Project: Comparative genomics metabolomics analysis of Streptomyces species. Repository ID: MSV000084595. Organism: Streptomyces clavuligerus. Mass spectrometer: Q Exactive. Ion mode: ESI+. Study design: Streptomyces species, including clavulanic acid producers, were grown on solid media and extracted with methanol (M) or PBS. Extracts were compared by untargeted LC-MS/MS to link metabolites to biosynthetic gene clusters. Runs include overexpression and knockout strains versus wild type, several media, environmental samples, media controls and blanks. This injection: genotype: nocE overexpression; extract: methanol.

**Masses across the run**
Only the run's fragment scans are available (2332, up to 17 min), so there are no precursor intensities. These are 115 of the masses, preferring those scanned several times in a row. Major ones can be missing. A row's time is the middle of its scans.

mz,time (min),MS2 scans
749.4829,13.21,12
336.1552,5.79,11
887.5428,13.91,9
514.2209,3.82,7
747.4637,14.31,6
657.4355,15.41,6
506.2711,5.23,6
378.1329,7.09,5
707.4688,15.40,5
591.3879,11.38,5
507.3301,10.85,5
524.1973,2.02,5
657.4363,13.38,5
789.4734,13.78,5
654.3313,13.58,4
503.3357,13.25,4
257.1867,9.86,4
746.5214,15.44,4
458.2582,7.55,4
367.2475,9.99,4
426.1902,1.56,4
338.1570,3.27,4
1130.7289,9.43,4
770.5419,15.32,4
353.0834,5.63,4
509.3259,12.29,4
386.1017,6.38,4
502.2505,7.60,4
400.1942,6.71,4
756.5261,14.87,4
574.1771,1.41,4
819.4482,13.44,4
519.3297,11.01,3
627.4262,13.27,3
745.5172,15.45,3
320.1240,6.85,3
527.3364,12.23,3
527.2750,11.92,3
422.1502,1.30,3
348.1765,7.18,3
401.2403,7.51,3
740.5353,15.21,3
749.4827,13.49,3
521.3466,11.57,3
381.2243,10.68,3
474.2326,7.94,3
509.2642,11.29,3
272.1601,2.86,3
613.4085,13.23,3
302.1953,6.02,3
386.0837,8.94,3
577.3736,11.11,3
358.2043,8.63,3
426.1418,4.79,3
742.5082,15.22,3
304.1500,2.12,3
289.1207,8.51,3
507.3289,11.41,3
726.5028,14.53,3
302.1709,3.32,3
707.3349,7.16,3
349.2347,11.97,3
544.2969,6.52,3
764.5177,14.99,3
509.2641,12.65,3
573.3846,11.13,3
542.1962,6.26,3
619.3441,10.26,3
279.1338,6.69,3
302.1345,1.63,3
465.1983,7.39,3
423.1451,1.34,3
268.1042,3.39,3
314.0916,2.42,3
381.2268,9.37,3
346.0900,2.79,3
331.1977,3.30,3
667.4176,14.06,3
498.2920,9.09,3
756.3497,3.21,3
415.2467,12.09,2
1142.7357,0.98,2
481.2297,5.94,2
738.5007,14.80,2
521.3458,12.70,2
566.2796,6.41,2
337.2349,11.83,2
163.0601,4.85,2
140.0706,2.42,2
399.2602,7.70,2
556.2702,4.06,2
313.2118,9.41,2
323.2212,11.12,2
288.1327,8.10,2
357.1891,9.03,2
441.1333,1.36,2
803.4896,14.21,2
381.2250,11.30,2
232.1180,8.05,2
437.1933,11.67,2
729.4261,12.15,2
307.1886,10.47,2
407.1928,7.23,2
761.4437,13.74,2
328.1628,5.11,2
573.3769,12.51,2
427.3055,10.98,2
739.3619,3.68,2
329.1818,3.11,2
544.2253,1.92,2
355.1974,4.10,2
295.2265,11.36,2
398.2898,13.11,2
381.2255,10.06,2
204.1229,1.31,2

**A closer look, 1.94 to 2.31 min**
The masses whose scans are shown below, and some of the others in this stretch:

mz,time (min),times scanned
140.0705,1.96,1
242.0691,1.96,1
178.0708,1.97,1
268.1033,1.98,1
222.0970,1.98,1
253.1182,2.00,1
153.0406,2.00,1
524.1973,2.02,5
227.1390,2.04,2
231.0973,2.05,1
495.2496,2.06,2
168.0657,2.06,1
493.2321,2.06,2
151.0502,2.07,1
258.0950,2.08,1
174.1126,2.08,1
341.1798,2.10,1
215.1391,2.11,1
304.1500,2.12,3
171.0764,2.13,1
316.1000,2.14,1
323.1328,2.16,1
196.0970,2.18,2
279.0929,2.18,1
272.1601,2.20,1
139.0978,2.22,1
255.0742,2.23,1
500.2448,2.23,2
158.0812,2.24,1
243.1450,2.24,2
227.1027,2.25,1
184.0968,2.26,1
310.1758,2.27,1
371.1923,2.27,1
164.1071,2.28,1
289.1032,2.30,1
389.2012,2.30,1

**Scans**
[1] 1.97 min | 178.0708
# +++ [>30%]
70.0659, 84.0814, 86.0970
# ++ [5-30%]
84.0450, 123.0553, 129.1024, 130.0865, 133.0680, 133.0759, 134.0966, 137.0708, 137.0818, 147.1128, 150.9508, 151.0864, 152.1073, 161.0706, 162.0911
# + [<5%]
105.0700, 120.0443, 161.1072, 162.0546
Tentative composition C6H12NO5+.
Assigned peaks:
  m/z 84.0450 C4H6NO+ (C2H6O4 lost)
  m/z 70.0659 C4H8N+

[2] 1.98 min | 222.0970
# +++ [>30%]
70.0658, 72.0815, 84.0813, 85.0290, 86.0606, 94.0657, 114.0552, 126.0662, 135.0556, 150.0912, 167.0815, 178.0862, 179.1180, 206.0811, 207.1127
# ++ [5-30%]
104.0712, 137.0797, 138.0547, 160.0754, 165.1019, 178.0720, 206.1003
Tentative composition C8H16NO6+. This ion alone may not settle the call.

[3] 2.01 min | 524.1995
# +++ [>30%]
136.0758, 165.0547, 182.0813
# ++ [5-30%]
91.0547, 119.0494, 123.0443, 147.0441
By mass alone: 136.0758 C8H10NO+, 123.0443 C7H7O2+, 91.0547 C7H7+.

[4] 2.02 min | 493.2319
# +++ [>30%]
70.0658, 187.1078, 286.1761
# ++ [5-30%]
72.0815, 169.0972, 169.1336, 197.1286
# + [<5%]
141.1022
By mass alone: 169.1336 C9H17N2O+, 169.0972 C8H13N2O2+.

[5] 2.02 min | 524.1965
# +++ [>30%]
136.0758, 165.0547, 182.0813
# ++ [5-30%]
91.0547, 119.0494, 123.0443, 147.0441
Ranked ion formulas (unconfirmed): C21H34NO14+, score 0.88. Top candidate: [M+NH4]+ of C21H30O14. If C21H34NO14+: peaks explained: 182.0813 C9H12NO3+, 165.0547 C9H9O3+, 147.0441 C9H7O2+, 123.0443 C7H7O2+, 119.0494 C8H7O+, 91.0547 C7H7+.

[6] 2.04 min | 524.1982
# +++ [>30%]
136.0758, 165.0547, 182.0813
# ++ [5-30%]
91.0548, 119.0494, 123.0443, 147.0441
Ranked ion formulas (unconfirmed): C21H34NO14+, score 0.53. Top candidate: [M+NH4]+ of C21H30O14. If C21H34NO14+: peaks explained: 182.0813 C9H12NO3+, 165.0547 C9H9O3+, 147.0441 C9H7O2+, 123.0443 C7H7O2+, 119.0494 C8H7O+, 91.0548 C7H7+.

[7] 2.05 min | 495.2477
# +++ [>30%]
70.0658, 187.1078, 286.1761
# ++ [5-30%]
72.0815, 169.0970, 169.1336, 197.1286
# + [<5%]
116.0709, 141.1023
By mass alone: 169.1336 C9H17N2O+, 169.0970 C8H13N2O2+.

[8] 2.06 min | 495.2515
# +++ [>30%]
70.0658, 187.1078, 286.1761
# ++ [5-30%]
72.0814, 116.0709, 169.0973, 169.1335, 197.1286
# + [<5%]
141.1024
By mass alone: 169.1335 C9H17N2O+, 169.0973 C8H13N2O2+, 116.0709 C5H10NO2+.

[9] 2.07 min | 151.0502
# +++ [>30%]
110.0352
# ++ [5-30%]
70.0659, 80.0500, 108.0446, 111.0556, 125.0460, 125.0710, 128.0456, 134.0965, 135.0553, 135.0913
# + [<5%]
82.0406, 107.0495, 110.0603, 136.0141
Composition C7H7N2O2+; not identified further. This scan alone may not settle the call.

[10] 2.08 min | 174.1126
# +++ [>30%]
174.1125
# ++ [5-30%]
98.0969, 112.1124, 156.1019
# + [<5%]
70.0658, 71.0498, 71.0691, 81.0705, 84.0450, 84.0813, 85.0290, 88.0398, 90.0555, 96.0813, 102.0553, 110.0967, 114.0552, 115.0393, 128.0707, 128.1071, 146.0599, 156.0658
Likely formula C8H15NO3 ([M+H]+, ion C8H16NO3+).
Assigned peaks:
  m/z 174.1125 precursor
  m/z 156.1019 C8H14NO2+ (H2O lost)
  m/z 128.1071 C7H14NO+ (CH2O2 lost)
  m/z 128.0707 C6H10NO2+ (C2H6O lost)
  m/z 115.0393 C5H7O3+ (C3H9N lost)
  m/z 114.0552 C5H8NO2+ (C3H8O lost)
  m/z 112.1124 C7H14N+ (CH2O3 lost)
  m/z 110.0967 C7H12N+ (CH2O2 + H2O lost)
  m/z 102.0553 C4H8NO2+ (C4H8O lost)
  m/z 98.0969 C6H12N+ (C2H4O3 lost)
  m/z 96.0813 C6H10N+ (C2H6O3 lost)
  m/z 90.0555 C3H8NO2+ (C5H8O lost)
  m/z 88.0398 C3H6NO2+ (C5H10O lost)
  m/z 85.0290 C4H5O2+ (C4H11NO lost)
  m/z 84.0813 C5H10N+ (C3H6O3 lost)
  m/z 84.0450 C4H6NO+ (C4H10O2 lost)
  m/z 81.0705 C6H9+ (C2H7NO3 lost)
  m/z 71.0498 C4H7O+
  m/z 70.0658 C4H8N+

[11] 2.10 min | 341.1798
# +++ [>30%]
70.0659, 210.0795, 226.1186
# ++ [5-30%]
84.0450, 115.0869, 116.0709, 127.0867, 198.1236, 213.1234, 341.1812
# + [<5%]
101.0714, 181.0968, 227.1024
By mass alone: 127.0867 C6H11N2O+, 116.0709 C5H10NO2+, 115.0869 C5H11N2O+, 84.0450 C4H6NO+.

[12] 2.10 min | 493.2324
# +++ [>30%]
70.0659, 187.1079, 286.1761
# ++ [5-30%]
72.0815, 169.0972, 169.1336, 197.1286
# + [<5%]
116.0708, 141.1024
By mass alone: 169.1336 C9H17N2O+, 169.0972 C8H13N2O2+.

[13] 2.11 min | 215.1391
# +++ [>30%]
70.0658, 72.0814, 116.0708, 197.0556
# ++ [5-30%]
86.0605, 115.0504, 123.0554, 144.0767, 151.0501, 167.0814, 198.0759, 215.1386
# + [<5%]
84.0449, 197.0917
Likely formula C10H18N2O3 ([M+H]+, ion C10H19N2O3+). Likely class: Carboxylic acids and derivatives.
Assigned peaks:
  m/z 215.1386 precursor
  m/z 167.0814 C8H11N2O2+
  m/z 116.0708 C5H10NO2+ (C5H9NO lost)
  m/z 115.0504 C4H7N2O2+
  m/z 86.0605 C4H8NO+
  m/z 84.0449 C4H6NO+
  m/z 72.0814 C4H10N+
  m/z 70.0658 C4H8N+

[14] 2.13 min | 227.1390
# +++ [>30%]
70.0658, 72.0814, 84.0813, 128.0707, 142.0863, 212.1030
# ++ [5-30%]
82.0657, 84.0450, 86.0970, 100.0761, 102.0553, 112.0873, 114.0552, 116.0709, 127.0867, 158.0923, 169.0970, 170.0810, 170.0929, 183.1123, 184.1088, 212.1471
Likely formula C11H18N2O3 ([M+H]+, ion C11H19N2O3+). Likely class: Carboxylic acids and derivatives.
Assigned peaks:
  m/z 183.1123 C9H15N2O2+ (C2H4O lost)
  m/z 170.0810 C8H12NO3+ (C3H7N lost)
  m/z 169.0970 C8H13N2O2+ (C3H6O lost)
  m/z 142.0863 C7H12NO2+ (C4H7NO lost)
  m/z 128.0707 C6H10NO2+ (C5H9NO lost)
  m/z 127.0867 C6H11N2O+
  m/z 116.0709 C5H10NO2+
  m/z 114.0552 C5H8NO2+
  m/z 102.0553 C4H8NO2+
  m/z 100.0761 C5H10NO+
  m/z 86.0970 C5H12N+
  m/z 84.0813 C5H10N+
  m/z 84.0450 C4H6NO+
  m/z 82.0657 C5H8N+
  m/z 72.0814 C4H10N+
  m/z 70.0658 C4H8N+

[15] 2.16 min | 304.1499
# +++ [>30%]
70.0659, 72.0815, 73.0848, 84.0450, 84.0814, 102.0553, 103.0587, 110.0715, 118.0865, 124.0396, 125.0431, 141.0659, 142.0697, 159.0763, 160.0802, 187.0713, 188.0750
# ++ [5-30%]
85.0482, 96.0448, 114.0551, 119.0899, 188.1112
Likely formula C12H21N3O6 ([M+H]+, ion C12H22N3O6+).
Candidates for C12H21N3O6 [M+H]+, with the chance of each:
  Gly-Glu-Val, CC(C)C(NC(=O)C(CCC(=O)O)NC(=O)CN)C(=O)O, p=0.10
  none of these, p=0.90
Assigned peaks:
  m/z 187.0713 C7H11N2O4+
  m/z 159.0763 C6H11N2O3+
  m/z 141.0659 C6H9N2O2+
  m/z 124.0396 C6H6NO2+
  m/z 118.0865 C5H12NO2+
  m/z 114.0551 C5H8NO2+
  m/z 110.0715 C5H8N3+
  m/z 102.0553 C4H8NO2+
  m/z 96.0448 C5H6NO+
  m/z 84.0814 C5H10N+
  m/z 84.0450 C4H6NO+
  m/z 72.0815 C4H10N+
  m/z 70.0659 C4H8N+

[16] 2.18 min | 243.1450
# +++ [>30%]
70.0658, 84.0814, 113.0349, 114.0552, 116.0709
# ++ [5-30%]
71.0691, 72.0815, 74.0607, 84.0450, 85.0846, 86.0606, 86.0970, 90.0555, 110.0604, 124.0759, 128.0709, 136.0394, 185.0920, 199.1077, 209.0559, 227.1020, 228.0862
Tentative composition C10H19N4O3+. This scan alone may not settle the call.
Assigned peaks:
  m/z 199.1077 C9H15N2O3+ (CH4N2 lost)
  m/z 185.0920 C8H13N2O3+ (C2H6N2 lost)
  m/z 136.0394 C7H6NO2+
  m/z 128.0709 C6H10NO2+
  m/z 124.0759 C7H10NO+
  m/z 116.0709 C5H10NO2+
  m/z 114.0552 C5H8NO2+
  m/z 113.0349 C4H5N2O2+
  m/z 110.0604 C6H8NO+
  m/z 90.0555 C3H8NO2+
  m/z 86.0970 C5H12N+
  m/z 86.0606 C4H8NO+
  m/z 84.0814 C5H10N+
  m/z 84.0450 C4H6NO+
  m/z 74.0607 C3H8NO+
  m/z 72.0815 C4H10N+
  m/z 70.0658 C4H8N+

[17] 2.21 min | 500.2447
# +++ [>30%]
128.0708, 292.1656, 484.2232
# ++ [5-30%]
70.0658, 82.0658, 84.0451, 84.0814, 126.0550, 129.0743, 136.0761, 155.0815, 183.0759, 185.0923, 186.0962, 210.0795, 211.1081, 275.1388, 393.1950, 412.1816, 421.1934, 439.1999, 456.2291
By mass alone: 155.0815 C7H11N2O2+, 136.0761 C8H10NO+, 128.0708 C6H10NO2+, 126.0550 C6H8NO2+.

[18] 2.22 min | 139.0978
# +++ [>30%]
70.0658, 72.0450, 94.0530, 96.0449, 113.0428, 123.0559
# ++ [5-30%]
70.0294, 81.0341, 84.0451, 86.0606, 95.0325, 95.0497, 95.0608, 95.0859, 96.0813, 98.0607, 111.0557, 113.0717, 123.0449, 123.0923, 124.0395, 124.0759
Composition C6H11N4+; not identified further. This scan alone may not settle the call. Some main peaks are unassigned, so the spectrum may be mixed.

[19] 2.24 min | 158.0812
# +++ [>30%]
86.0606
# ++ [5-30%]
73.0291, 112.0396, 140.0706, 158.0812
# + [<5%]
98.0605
Composition C7H12NO3+; not identified further.
Assigned peaks:
  m/z 158.0812 precursor
  m/z 140.0706 C7H10NO2+ (H2O lost)
  m/z 112.0396 C5H6NO2+ (C2H6O lost)
  m/z 98.0605 C5H8NO+ (C2H4O2 lost)
  m/z 86.0606 C4H8NO+ (C3H4O2 lost)
  m/z 73.0291 C3H5O2+ (C4H7NO lost)

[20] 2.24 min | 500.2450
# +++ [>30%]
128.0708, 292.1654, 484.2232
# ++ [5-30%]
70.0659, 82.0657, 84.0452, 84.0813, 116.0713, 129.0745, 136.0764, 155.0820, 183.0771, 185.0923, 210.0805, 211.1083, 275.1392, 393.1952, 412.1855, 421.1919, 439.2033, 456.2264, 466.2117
By mass alone: 155.0820 C7H11N2O2+, 128.0708 C6H10NO2+, 84.0813 C5H10N+, 82.0657 C5H8N+.

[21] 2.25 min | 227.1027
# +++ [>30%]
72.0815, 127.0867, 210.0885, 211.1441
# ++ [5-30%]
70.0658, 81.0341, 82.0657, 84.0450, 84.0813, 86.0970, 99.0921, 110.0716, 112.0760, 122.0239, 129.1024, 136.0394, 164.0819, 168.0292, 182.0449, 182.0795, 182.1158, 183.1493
Composition C10H15N2O4+; not identified further. This scan alone may not settle the call.
Assigned peaks:
  m/z 182.0449 C8H8NO4+ (C2H7N lost)
  m/z 168.0292 C7H6NO4+ (C3H9N lost)
  m/z 136.0394 C7H6NO2+ (C3H9NO2 lost)
  m/z 129.1024 C6H13N2O+ (C4H2O3 lost)
  m/z 127.0867 C6H11N2O+
  m/z 122.0239 C6H4NO2+
  m/z 112.0760 C6H10NO+
  m/z 99.0921 C5H11N2+
  m/z 86.0970 C5H12N+
  m/z 84.0813 C5H10N+
  m/z 84.0450 C4H6NO+
  m/z 82.0657 C5H8N+
  m/z 81.0341 C5H5O+
  m/z 72.0815 C4H10N+
  m/z 70.0658 C4H8N+

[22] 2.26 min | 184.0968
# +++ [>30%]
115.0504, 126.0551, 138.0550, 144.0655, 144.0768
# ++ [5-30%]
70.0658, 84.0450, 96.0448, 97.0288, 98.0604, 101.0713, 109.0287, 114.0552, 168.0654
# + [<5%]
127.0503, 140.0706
Composition C9H14NO3+; not identified further.
Assigned peaks:
  m/z 168.0654 C8H10NO3+ (CH4 lost)
  m/z 144.0655 C6H10NO3+ (C3H4 lost)
  m/z 140.0706 C7H10NO2+ (C2H4O lost)
  m/z 138.0550 C7H8NO2+ (C2H6O lost)
  m/z 126.0551 C6H8NO2+ (C3H6O lost)
  m/z 114.0552 C5H8NO2+ (C4H6O lost)
  m/z 109.0287 C6H5O2+ (C3H9NO lost)
  m/z 98.0604 C5H8NO+ (C4H6O2 lost)
  m/z 97.0288 C5H5O2+ (C4H9NO lost)
  m/z 96.0448 C5H6NO+ (C4H8O2 lost)
  m/z 84.0450 C4H6NO+
  m/z 70.0658 C4H8N+

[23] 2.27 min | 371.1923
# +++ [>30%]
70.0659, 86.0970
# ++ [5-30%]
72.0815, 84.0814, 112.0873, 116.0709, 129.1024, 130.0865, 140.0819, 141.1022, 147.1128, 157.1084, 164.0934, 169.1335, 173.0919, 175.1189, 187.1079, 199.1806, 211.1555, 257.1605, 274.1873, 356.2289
By mass alone: 173.0919 C7H13N2O3+, 169.1335 C9H17N2O+, 164.0934 C7H10N5+, 157.1084 C6H13N4O+, 147.1128 C6H15N2O2+, 141.1022 C7H13N2O+, 140.0819 C6H10N3O+, 130.0865 C6H12NO2+, 129.1024 C6H13N2O+, 116.0709 C5H10NO2+, 112.0873 C5H10N3+, 86.0970 C5H12N+.

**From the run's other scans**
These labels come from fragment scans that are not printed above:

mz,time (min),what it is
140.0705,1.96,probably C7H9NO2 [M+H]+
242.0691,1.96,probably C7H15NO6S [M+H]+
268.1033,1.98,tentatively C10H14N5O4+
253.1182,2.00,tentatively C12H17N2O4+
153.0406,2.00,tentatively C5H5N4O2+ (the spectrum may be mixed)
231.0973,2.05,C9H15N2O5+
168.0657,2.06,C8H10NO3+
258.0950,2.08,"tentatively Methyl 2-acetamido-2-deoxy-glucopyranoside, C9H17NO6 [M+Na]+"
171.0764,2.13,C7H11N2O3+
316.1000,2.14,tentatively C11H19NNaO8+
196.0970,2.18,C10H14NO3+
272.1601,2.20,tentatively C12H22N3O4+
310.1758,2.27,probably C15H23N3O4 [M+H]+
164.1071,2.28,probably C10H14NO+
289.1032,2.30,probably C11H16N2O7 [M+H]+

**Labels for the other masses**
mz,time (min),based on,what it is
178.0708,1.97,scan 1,tentatively C6H12NO5+
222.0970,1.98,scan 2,tentatively C8H16NO6+
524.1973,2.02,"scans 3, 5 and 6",unassigned
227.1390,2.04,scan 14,probably C11H18N2O3 [M+H]+
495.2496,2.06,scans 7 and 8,unassigned
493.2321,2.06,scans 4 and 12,unassigned
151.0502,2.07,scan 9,probably C7H7N2O2+
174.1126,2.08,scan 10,probably C8H15NO3 [M+H]+
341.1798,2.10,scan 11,unassigned
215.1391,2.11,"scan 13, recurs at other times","probably C10H18N2O3 [M+H]+ (perhaps background, or a peak's tail)"
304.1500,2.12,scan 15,probably C12H21N3O6 [M+H]+
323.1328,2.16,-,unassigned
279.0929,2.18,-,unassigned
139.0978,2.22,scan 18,probably C6H11N4+ (the spectrum may be mixed)
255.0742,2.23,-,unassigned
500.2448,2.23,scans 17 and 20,unassigned
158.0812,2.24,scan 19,C7H12NO3+
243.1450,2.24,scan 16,tentatively C10H19N4O3+
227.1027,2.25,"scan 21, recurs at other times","probably C10H15N2O4+ (perhaps background, or a peak's tail)"
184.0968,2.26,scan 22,C9H14NO3+
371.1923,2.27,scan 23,unassigned
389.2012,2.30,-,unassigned